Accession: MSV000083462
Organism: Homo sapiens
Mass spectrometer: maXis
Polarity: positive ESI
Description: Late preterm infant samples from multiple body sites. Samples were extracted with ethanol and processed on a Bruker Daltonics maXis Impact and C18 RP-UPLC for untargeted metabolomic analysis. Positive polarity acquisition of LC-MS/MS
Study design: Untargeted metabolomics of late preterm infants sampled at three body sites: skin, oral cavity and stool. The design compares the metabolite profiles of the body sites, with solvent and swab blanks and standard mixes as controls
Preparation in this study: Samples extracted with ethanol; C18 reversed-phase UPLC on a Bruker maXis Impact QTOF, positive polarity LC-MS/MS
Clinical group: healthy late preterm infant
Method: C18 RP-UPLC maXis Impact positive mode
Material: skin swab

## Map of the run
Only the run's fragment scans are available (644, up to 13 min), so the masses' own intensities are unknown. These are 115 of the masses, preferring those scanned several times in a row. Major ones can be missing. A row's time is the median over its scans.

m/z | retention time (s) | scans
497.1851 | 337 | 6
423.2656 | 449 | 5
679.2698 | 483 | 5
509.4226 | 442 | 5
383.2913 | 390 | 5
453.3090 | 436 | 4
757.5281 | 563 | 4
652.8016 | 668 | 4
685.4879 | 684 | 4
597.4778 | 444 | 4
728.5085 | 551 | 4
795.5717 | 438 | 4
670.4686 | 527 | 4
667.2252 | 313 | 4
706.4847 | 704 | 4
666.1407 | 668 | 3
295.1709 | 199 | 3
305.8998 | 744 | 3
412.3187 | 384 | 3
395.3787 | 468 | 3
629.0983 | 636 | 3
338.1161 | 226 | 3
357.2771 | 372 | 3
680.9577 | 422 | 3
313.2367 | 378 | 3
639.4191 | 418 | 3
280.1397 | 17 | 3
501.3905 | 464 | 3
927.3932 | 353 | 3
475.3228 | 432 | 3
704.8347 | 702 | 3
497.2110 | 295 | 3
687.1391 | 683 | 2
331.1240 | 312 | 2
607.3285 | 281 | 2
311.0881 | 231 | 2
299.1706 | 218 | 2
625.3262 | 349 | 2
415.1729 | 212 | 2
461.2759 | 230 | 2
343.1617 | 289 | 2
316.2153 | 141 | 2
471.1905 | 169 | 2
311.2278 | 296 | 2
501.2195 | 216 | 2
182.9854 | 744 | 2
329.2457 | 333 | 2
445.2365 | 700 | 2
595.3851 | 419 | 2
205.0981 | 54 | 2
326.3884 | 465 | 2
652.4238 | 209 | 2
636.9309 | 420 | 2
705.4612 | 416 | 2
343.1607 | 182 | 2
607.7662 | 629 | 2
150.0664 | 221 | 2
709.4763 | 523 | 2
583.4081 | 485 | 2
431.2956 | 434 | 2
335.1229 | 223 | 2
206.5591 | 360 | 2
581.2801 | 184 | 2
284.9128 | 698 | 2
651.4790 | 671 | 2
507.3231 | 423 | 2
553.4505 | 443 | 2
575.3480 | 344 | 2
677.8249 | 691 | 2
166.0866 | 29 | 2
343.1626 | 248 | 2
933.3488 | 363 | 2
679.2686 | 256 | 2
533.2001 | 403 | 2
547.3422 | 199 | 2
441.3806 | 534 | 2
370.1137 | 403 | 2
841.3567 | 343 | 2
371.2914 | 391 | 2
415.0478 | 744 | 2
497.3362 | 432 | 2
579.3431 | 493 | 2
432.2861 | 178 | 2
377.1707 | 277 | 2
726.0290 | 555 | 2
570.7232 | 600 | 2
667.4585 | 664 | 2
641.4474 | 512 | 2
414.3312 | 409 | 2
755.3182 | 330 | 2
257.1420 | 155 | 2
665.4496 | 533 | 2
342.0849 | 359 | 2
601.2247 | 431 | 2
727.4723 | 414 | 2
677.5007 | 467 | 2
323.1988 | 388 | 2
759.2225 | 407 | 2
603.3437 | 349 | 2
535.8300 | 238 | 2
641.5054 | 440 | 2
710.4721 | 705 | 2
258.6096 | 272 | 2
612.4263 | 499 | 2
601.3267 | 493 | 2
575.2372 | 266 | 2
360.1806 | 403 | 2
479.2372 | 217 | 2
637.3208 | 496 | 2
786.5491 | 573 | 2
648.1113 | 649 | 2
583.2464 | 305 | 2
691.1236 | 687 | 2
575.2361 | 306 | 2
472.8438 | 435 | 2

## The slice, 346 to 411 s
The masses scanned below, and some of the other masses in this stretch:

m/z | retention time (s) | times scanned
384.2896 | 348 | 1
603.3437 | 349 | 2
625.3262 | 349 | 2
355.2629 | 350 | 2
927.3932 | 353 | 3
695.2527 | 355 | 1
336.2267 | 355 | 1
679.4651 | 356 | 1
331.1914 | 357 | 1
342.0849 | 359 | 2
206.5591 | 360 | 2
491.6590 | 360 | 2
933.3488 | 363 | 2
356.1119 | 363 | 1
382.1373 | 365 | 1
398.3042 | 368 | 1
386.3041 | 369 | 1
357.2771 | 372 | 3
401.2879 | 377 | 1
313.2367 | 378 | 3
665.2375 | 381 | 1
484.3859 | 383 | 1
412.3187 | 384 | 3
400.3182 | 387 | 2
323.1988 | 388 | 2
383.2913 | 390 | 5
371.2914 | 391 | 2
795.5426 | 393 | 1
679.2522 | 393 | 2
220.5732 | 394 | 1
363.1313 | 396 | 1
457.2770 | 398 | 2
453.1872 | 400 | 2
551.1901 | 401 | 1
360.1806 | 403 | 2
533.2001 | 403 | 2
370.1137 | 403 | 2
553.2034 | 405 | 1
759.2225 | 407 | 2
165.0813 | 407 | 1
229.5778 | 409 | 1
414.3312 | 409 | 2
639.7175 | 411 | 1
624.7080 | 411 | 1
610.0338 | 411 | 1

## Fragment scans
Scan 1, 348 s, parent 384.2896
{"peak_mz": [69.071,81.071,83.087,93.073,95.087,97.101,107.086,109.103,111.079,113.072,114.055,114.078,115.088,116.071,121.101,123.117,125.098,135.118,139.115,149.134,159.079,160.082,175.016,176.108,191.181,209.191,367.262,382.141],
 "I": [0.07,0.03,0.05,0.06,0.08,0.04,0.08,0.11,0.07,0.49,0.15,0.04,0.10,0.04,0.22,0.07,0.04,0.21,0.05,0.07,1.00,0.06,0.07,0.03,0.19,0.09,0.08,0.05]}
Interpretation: A weak lead: FA 14:1 amide of citrulline, C20H37N3O4, [M+H]+. (p = 0.69).
Peaks:
  69.071 C5H9+
  95.087 C7H11+
  97.101 C7H13+
  107.086 C8H11+
  109.103 C8H13+
  113.072 C5H9N2O+
  114.055 C5H8NO2+
  115.088 C5H11N2O+
  116.071 C5H10NO2+
  121.101 C9H13+
  123.117 C9H15+
  135.118 C10H15+
  149.134 C11H17+
  191.181 C14H23+
  209.191 C14H25O+
  367.262 C20H35N2O4+

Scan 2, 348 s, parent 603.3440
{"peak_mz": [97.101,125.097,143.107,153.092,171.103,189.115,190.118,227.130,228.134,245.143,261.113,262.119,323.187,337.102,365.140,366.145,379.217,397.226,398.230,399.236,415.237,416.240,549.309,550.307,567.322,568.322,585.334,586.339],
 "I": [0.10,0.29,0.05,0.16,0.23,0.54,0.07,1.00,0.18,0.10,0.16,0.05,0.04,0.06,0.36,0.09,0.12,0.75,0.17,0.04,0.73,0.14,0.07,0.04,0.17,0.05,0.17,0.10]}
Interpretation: Ion formula probably C30H51O12+.
Peaks:
  97.101 C7H13+
  125.097 C8H13O+
  143.107 C8H15O2+
  153.092 C9H13O2+
  171.103 C9H15O3+
  227.130 C12H19O4+
  261.113 C15H17O4+
  323.187 C18H27O5+
  397.226 C21H33O7+
  415.237 C21H35O8+
  549.309 C30H45O9+
  567.322 C30H47O10+

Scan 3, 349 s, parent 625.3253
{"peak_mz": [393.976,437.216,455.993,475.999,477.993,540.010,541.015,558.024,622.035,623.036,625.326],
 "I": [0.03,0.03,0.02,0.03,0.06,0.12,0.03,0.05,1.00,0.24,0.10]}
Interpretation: Ion formula probably C30H50NaO12+. This scan alone may not settle the call. Much of the strong signal is not assigned to this ion.

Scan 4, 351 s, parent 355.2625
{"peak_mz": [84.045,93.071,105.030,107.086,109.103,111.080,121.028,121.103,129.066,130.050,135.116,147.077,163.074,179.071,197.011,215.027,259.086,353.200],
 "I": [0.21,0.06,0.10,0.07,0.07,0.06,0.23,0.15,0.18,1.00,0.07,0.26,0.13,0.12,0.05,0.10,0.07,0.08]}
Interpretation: Ion C19H35N2O4+, likely [M+H]+ of C19H34N2O4; structure open. (p = 0.93). Class: Carboxylic acids and derivatives.
Peaks:
  84.045 C4H6NO+
  93.071 C7H9+
  105.030 C2H5N2O3+
  107.086 C8H11+
  111.080 C7H11O+
  121.028 C7H5O2+
  129.066 C5H9N2O2+
  130.050 C5H8NO3+
  135.116 C10H15+
  147.077 C5H11N2O3+
  163.074 C10H11O2+
  179.071 C10H11O3+

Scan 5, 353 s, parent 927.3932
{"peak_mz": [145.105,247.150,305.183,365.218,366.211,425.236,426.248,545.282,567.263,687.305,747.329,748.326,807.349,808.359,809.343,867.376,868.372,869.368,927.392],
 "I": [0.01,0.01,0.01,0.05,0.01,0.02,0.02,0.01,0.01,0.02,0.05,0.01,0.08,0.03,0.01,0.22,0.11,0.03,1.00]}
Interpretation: Neutral losses: C2H4O2 to 867.376, C6H12O6 to 747.329.

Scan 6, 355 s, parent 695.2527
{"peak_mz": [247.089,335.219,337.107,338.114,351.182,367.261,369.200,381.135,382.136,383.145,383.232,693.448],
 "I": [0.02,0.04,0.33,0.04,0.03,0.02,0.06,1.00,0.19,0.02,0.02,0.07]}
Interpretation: Formula candidates: C28H43N2O18+ 0.22.

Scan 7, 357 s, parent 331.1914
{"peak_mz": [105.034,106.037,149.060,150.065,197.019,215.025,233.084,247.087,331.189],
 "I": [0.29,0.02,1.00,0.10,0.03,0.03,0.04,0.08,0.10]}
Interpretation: [M+Na]+ of C18H28O4; best candidate, uncertain: 2-(2-heptoxyethoxy)ethyl benzoate, CCCCCCCOCCOCCOC(=O)c1ccccc1. (p = 0.57).
Structure candidates for C18H28O4 [M+Na]+, most likely first:
  2-(2-heptoxyethoxy)ethyl benzoate, CCCCCCCOCCOCCOC(=O)c1ccccc1 (0.57)
  other (0.43)
Peaks:
  105.034 C7H5O+
  149.060 C9H9O2+
  331.189 precursor

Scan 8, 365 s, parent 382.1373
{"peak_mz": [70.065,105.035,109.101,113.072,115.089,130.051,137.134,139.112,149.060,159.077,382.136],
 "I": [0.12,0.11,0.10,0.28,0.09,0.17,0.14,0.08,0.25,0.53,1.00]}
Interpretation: Fragments with one fitting formula: 137.134 C10H17+, 113.072 C5H9N2O+, 70.065 C4H8N+. Possible markers: 70.065 (proline immonium). Formula candidates: C15H20N5O7+ 0.13.

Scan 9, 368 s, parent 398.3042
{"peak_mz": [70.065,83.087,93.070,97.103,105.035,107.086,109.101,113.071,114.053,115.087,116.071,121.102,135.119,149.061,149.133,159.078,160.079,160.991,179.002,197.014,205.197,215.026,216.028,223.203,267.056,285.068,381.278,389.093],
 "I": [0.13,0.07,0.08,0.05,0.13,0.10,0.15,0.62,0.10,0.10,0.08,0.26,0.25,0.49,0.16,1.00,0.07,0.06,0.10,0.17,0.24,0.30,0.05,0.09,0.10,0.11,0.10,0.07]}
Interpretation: Ion C21H40N3O4+, likely [M+H]+ of C21H39N3O4; structure open. (p = 0.92).
Peaks:
  70.065 C4H8N+
  83.087 C6H11+
  93.070 C7H9+
  97.103 C7H13+
  105.035 C7H5O+
  107.086 C8H11+
  109.101 C8H13+
  113.071 C5H9N2O+
  114.053 C5H8NO2+
  115.087 C5H11N2O+
  116.071 C5H10NO2+
  121.102 C9H13+
  149.061 C9H9O2+
  149.133 C11H17+
  159.078 C6H11N2O3+
  205.197 C15H25+
  381.278 C21H37N2O4+

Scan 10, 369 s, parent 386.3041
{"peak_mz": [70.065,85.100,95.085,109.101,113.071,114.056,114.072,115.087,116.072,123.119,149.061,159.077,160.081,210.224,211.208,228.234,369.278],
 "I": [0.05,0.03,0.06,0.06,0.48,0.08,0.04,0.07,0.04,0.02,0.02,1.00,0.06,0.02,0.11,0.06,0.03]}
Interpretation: [M+H]+, C20H39N3O4, CCCCCCCCCCCCCC(=O)NC(CCCNC(N)=O)C(=O)O, Citrulline-C14:0 [level 2] Chain isomers are possible.
Peaks:
  85.100 C6H13+
  95.085 C7H11+
  109.101 C8H13+
  113.071 C5H9N2O+
  114.056 C5H8NO2+
  115.087 C5H11N2O+
  116.072 C5H10NO2+
  123.119 C9H15+
  159.077 C6H11N2O3+
  210.224 C14H28N+
  211.208 C14H27O+
  228.234 C14H30NO+
  369.278 C20H37N2O4+

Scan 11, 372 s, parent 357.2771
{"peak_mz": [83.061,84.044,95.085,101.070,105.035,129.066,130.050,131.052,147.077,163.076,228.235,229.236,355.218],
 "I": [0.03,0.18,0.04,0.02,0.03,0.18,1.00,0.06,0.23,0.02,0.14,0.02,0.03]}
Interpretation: C19H36N2O4, seen as [M+H]+. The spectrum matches Gln-C14:0, CCCCCCCCCCCCCC(=O)NC(CCC(N)=O)C(=O)O (MSI level 2). Chain, branch and double-bond positions are not determined.
Peaks:
  83.061 C4H7N2+
  84.044 C4H6NO+
  95.085 C7H11+
  101.070 C4H9N2O+
  129.066 C5H9N2O2+
  130.050 C5H8NO3+
  147.077 C5H11N2O3+
  228.235 C14H30NO+

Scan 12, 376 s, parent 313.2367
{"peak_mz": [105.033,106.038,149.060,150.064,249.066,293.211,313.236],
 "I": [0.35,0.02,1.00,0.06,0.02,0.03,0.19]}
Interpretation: Formula candidates: C18H33O4+ 0.45.

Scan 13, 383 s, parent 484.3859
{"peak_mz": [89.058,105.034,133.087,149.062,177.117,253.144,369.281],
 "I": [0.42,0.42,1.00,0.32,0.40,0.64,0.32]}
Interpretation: Ion C24H54NO8+, likely [M+NH4]+ of C24H50O8; structure open. (p = 0.94).
Structure candidates for C24H50O8 [M+NH4]+, most likely first:
  CCCCCCCCCCOCCOCCOCCOCCOCCOCCOCCO (0.45)
  other (0.55)
Peaks:
  89.058 C4H9O2+
  105.034 C7H5O+
  133.087 C6H13O3+
  253.144 C14H21O4+

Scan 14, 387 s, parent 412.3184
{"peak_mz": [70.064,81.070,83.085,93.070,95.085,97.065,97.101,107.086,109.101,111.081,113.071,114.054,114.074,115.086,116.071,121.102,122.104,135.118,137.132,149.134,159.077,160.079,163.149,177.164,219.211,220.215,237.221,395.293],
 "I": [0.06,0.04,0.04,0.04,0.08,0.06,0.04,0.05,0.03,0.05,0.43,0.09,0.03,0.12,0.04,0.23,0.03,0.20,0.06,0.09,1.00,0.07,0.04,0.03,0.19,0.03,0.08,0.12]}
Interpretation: A weak lead: FA 16:1 amide of citrulline, C22H41N3O4, [M+H]+. (p = 0.68).
Peaks:
  70.064 C4H8N+
  81.070 C6H9+
  83.085 C6H11+
  95.085 C7H11+
  97.065 C6H9O+
  97.101 C7H13+
  107.086 C8H11+
  111.081 C7H11O+
  113.071 C5H9N2O+
  114.054 C5H8NO2+
  115.086 C5H11N2O+
  121.102 C9H13+
  135.118 C10H15+
  137.132 C10H17+
  149.134 C11H17+
  159.077 C6H11N2O3+
  219.211 C16H27+
  237.221 C16H29O+
  395.293 C22H39N2O4+

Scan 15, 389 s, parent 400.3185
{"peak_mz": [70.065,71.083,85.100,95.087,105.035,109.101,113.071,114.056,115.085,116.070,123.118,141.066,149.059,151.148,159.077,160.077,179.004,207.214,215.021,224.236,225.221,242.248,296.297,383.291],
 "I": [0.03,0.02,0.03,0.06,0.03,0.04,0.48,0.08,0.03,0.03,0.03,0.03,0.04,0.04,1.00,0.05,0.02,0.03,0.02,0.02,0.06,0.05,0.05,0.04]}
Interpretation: Ion C21H42N3O4+, likely [M+H]+ of C21H41N3O4; structure open. (p = 0.97).
Structure candidates for C21H41N3O4 [M+H]+, most likely first:
  Citrulline-C15:0, CCCCCCCCCCCCCCC(=O)NC(CCCNC(N)=O)C(=O)O (in silico) (0.06)
  other (0.94)
Peaks:
  95.087 C7H11+
  109.101 C8H13+
  113.071 C5H9N2O+
  114.056 C5H8NO2+
  159.077 C6H11N2O3+
  225.221 C15H29O+
  242.248 C15H32NO+
  296.297 C19H38NO+

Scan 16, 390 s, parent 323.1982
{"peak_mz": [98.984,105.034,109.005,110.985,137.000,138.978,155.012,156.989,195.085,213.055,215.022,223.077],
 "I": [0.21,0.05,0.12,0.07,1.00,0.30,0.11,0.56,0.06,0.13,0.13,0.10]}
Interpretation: Ion C15H32O5P+, likely [M+H]+ of C15H31O5P; structure open. (p = 0.71). Class: Organic phosphonic acids and derivatives.
Structure candidates for C15H31O5P [M+H]+, most likely first:
  butyl 3-dibutoxyphosphorylpropanoate, CCCCOC(=O)CCP(=O)(OCCCC)OCCCC (0.35)
  butyl 2-dibutoxyphosphorylpropanoate, CCCCOC(=O)C(C)P(=O)(OCCCC)OCCCC (0.07)
  other (0.58)
Peaks:
  98.984 H4O4P+
  105.034 C7H5O+
  109.005 C2H6O3P+
  110.985 CH4O4P+
  137.000 C3H6O4P+
  138.978 C2H4O5P+

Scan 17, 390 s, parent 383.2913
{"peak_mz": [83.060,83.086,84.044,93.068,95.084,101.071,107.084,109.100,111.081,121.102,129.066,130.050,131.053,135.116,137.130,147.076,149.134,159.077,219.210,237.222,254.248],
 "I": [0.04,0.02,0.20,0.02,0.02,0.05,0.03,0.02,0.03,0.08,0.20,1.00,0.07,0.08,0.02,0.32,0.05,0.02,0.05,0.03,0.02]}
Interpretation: Elutes with scan 15, and together they fit one molecule, C21H41N3O4, as [M+H]+ there and [M+H-NH3]+ here. From this scan alone: Lipid FA 16:1 amide of glutamine (C21H38N2O4, [M+H]+), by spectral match.
Peaks:
  83.060 C4H7N2+
  83.086 C6H11+
  84.044 C4H6NO+
  93.068 C7H9+
  95.084 C7H11+
  101.071 C4H9N2O+
  107.084 C8H11+
  109.100 C8H13+
  121.102 C9H13+
  129.066 C5H9N2O2+
  130.050 C5H8NO3+
  135.116 C10H15+
  147.076 C5H11N2O3+
  149.134 C11H17+
  219.210 C16H27+
  237.222 C16H29O+
  254.248 C16H32NO+

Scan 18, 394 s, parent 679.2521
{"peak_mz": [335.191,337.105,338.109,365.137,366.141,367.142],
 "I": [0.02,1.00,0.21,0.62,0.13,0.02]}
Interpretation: Ion formula probably C38H40NaO10+. This ion alone may not settle the call. (p = 0.55)

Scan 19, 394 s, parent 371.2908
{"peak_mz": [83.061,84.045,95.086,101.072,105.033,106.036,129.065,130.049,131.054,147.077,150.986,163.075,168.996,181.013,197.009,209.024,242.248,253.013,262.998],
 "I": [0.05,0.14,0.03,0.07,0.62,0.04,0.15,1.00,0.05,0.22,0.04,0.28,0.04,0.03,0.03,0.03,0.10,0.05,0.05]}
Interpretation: Ion C20H39N2O4+, likely [M+H]+ of C20H38N2O4; structure open. (p = 0.94).
Structure candidates for C20H38N2O4 [M+H]+, most likely first:
  5-amino-5-oxo-2-(pentadecanoylamino)pentanoic acid, CCCCCCCCCCCCCCC(=O)NC(CCC(N)=O)C(=O)O (in silico) (0.09)
  other (0.91)
Peaks:
  83.061 C4H7N2+
  84.045 C4H6NO+
  101.072 C4H9N2O+
  105.033 C7H5O+
  129.065 C5H9N2O2+
  130.049 C5H8NO3+
  147.077 C5H11N2O3+
  163.075 C10H11O2+
  242.248 C15H32NO+

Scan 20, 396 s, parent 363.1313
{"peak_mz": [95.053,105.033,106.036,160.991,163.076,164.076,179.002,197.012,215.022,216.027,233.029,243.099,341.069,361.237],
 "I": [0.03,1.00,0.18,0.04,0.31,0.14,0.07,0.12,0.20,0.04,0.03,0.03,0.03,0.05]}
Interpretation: Formula candidates: C14H24N2O7P+ 0.11.

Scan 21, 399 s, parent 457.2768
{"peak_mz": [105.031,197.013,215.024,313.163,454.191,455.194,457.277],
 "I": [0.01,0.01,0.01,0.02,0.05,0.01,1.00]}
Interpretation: The ion is C22H42NaO8+.

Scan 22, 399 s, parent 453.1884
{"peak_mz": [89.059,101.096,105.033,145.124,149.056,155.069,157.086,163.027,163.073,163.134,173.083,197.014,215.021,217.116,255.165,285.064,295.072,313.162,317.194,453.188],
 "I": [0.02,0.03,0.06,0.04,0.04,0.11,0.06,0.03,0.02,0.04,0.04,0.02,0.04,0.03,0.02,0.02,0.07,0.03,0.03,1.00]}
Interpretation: Ion formula probably C24H30NaO7+. This scan alone may not settle the call. (p = 0.70).
Structure candidates for C24H30O7 [M+Na]+, most likely first:
  CC(COCCOCCOCC(C)OC(=O)c1ccccc1)OC(=O)c1ccccc1 (0.16)
  other (0.84)
Peaks:
  101.096 C6H13O+
  105.033 C7H5O+
  145.124 C8H17O2+
  149.056 C7H10NaO2+
  157.086 C8H13O3+
  163.134 C8H19O3+
  173.083 C8H13O4+
  453.188 precursor

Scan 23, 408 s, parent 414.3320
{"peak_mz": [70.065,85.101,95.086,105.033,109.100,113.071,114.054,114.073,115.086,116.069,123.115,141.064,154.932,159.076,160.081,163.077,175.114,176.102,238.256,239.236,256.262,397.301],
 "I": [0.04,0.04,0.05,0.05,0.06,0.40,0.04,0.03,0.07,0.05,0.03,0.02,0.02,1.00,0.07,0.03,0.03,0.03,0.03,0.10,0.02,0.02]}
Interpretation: [M+H]+ of Citrulline-C16:0 (C22H43N3O4); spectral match. CCCCCCCCCCCCCCCC(=O)NC(CCCNC(N)=O)C(=O)O Chain isomers are possible.
Peaks:
  85.101 C6H13+
  95.086 C7H11+
  109.100 C8H13+
  113.071 C5H9N2O+
  114.054 C5H8NO2+
  115.086 C5H11N2O+
  116.069 C5H10NO2+
  123.115 C9H15+
  159.076 C6H11N2O3+
  176.102 C6H14N3O3+
  239.236 C16H31O+
  256.262 C16H34NO+

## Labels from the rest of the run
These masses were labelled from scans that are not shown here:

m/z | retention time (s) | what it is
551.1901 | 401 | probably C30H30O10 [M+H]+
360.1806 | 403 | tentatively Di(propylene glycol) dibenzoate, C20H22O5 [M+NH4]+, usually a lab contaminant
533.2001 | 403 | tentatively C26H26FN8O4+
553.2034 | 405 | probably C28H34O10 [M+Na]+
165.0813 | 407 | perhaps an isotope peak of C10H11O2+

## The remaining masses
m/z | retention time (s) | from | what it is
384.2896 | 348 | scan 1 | tentatively FA 14:1 amide of citrulline, C20H37N3O4 [M+H]+
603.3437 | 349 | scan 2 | tentatively C30H51O12+
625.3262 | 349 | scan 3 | tentatively C30H50NaO12+ (the spectrum may be mixed)
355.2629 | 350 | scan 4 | probably C19H34N2O4 [M+H]+
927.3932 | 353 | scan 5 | unknown
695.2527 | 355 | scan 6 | unknown
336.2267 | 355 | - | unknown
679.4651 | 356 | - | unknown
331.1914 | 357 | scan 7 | tentatively 2-(2-heptoxyethoxy)ethyl benzoate, C18H28O4 [M+Na]+, usually a lab contaminant
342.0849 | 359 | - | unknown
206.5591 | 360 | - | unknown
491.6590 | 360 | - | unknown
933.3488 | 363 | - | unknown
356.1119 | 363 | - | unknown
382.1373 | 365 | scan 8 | unknown
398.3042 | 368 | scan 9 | probably C21H39N3O4 [M+H]+
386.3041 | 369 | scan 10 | putatively Citrulline-C14:0 or an isomer, C20H39N3O4 [M+H]+
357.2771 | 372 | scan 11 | putatively Gln-C14:0 or an isomer, C19H36N2O4 [M+H]+
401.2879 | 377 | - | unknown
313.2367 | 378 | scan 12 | unknown
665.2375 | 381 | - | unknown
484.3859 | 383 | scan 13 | probably C24H50O8 [M+NH4]+
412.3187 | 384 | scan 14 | tentatively FA 16:1 amide of citrulline, C22H41N3O4 [M+H]+
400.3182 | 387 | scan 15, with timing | probably [M+NH4]+ of the molecule that gives 383.2913 (putatively FA 16:1 amide of glutamine)
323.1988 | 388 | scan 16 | probably C15H31O5P [M+H]+
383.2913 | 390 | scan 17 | putatively FA 16:1 amide of glutamine, C21H38N2O4 [M+H]+
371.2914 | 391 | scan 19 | probably C20H38N2O4 [M+H]+
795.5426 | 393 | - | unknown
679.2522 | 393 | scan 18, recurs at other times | tentatively C38H40NaO10+ (perhaps background, or a peak's tail)
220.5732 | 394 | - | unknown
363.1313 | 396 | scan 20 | unknown
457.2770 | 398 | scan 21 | probably C22H42NaO8+
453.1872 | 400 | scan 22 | tentatively C24H30NaO7+
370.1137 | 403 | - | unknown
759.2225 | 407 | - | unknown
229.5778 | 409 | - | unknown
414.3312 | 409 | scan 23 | putatively Citrulline-C16:0 or an isomer, C22H43N3O4 [M+H]+
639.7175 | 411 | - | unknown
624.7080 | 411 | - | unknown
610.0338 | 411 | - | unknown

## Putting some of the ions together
- At 390 s, 2 masses probably come from one molecule, putatively FA 16:1 amide of glutamine (C21H38N2O4): 383.2913 [M+H]+ and 400.3182 [M+NH4]+.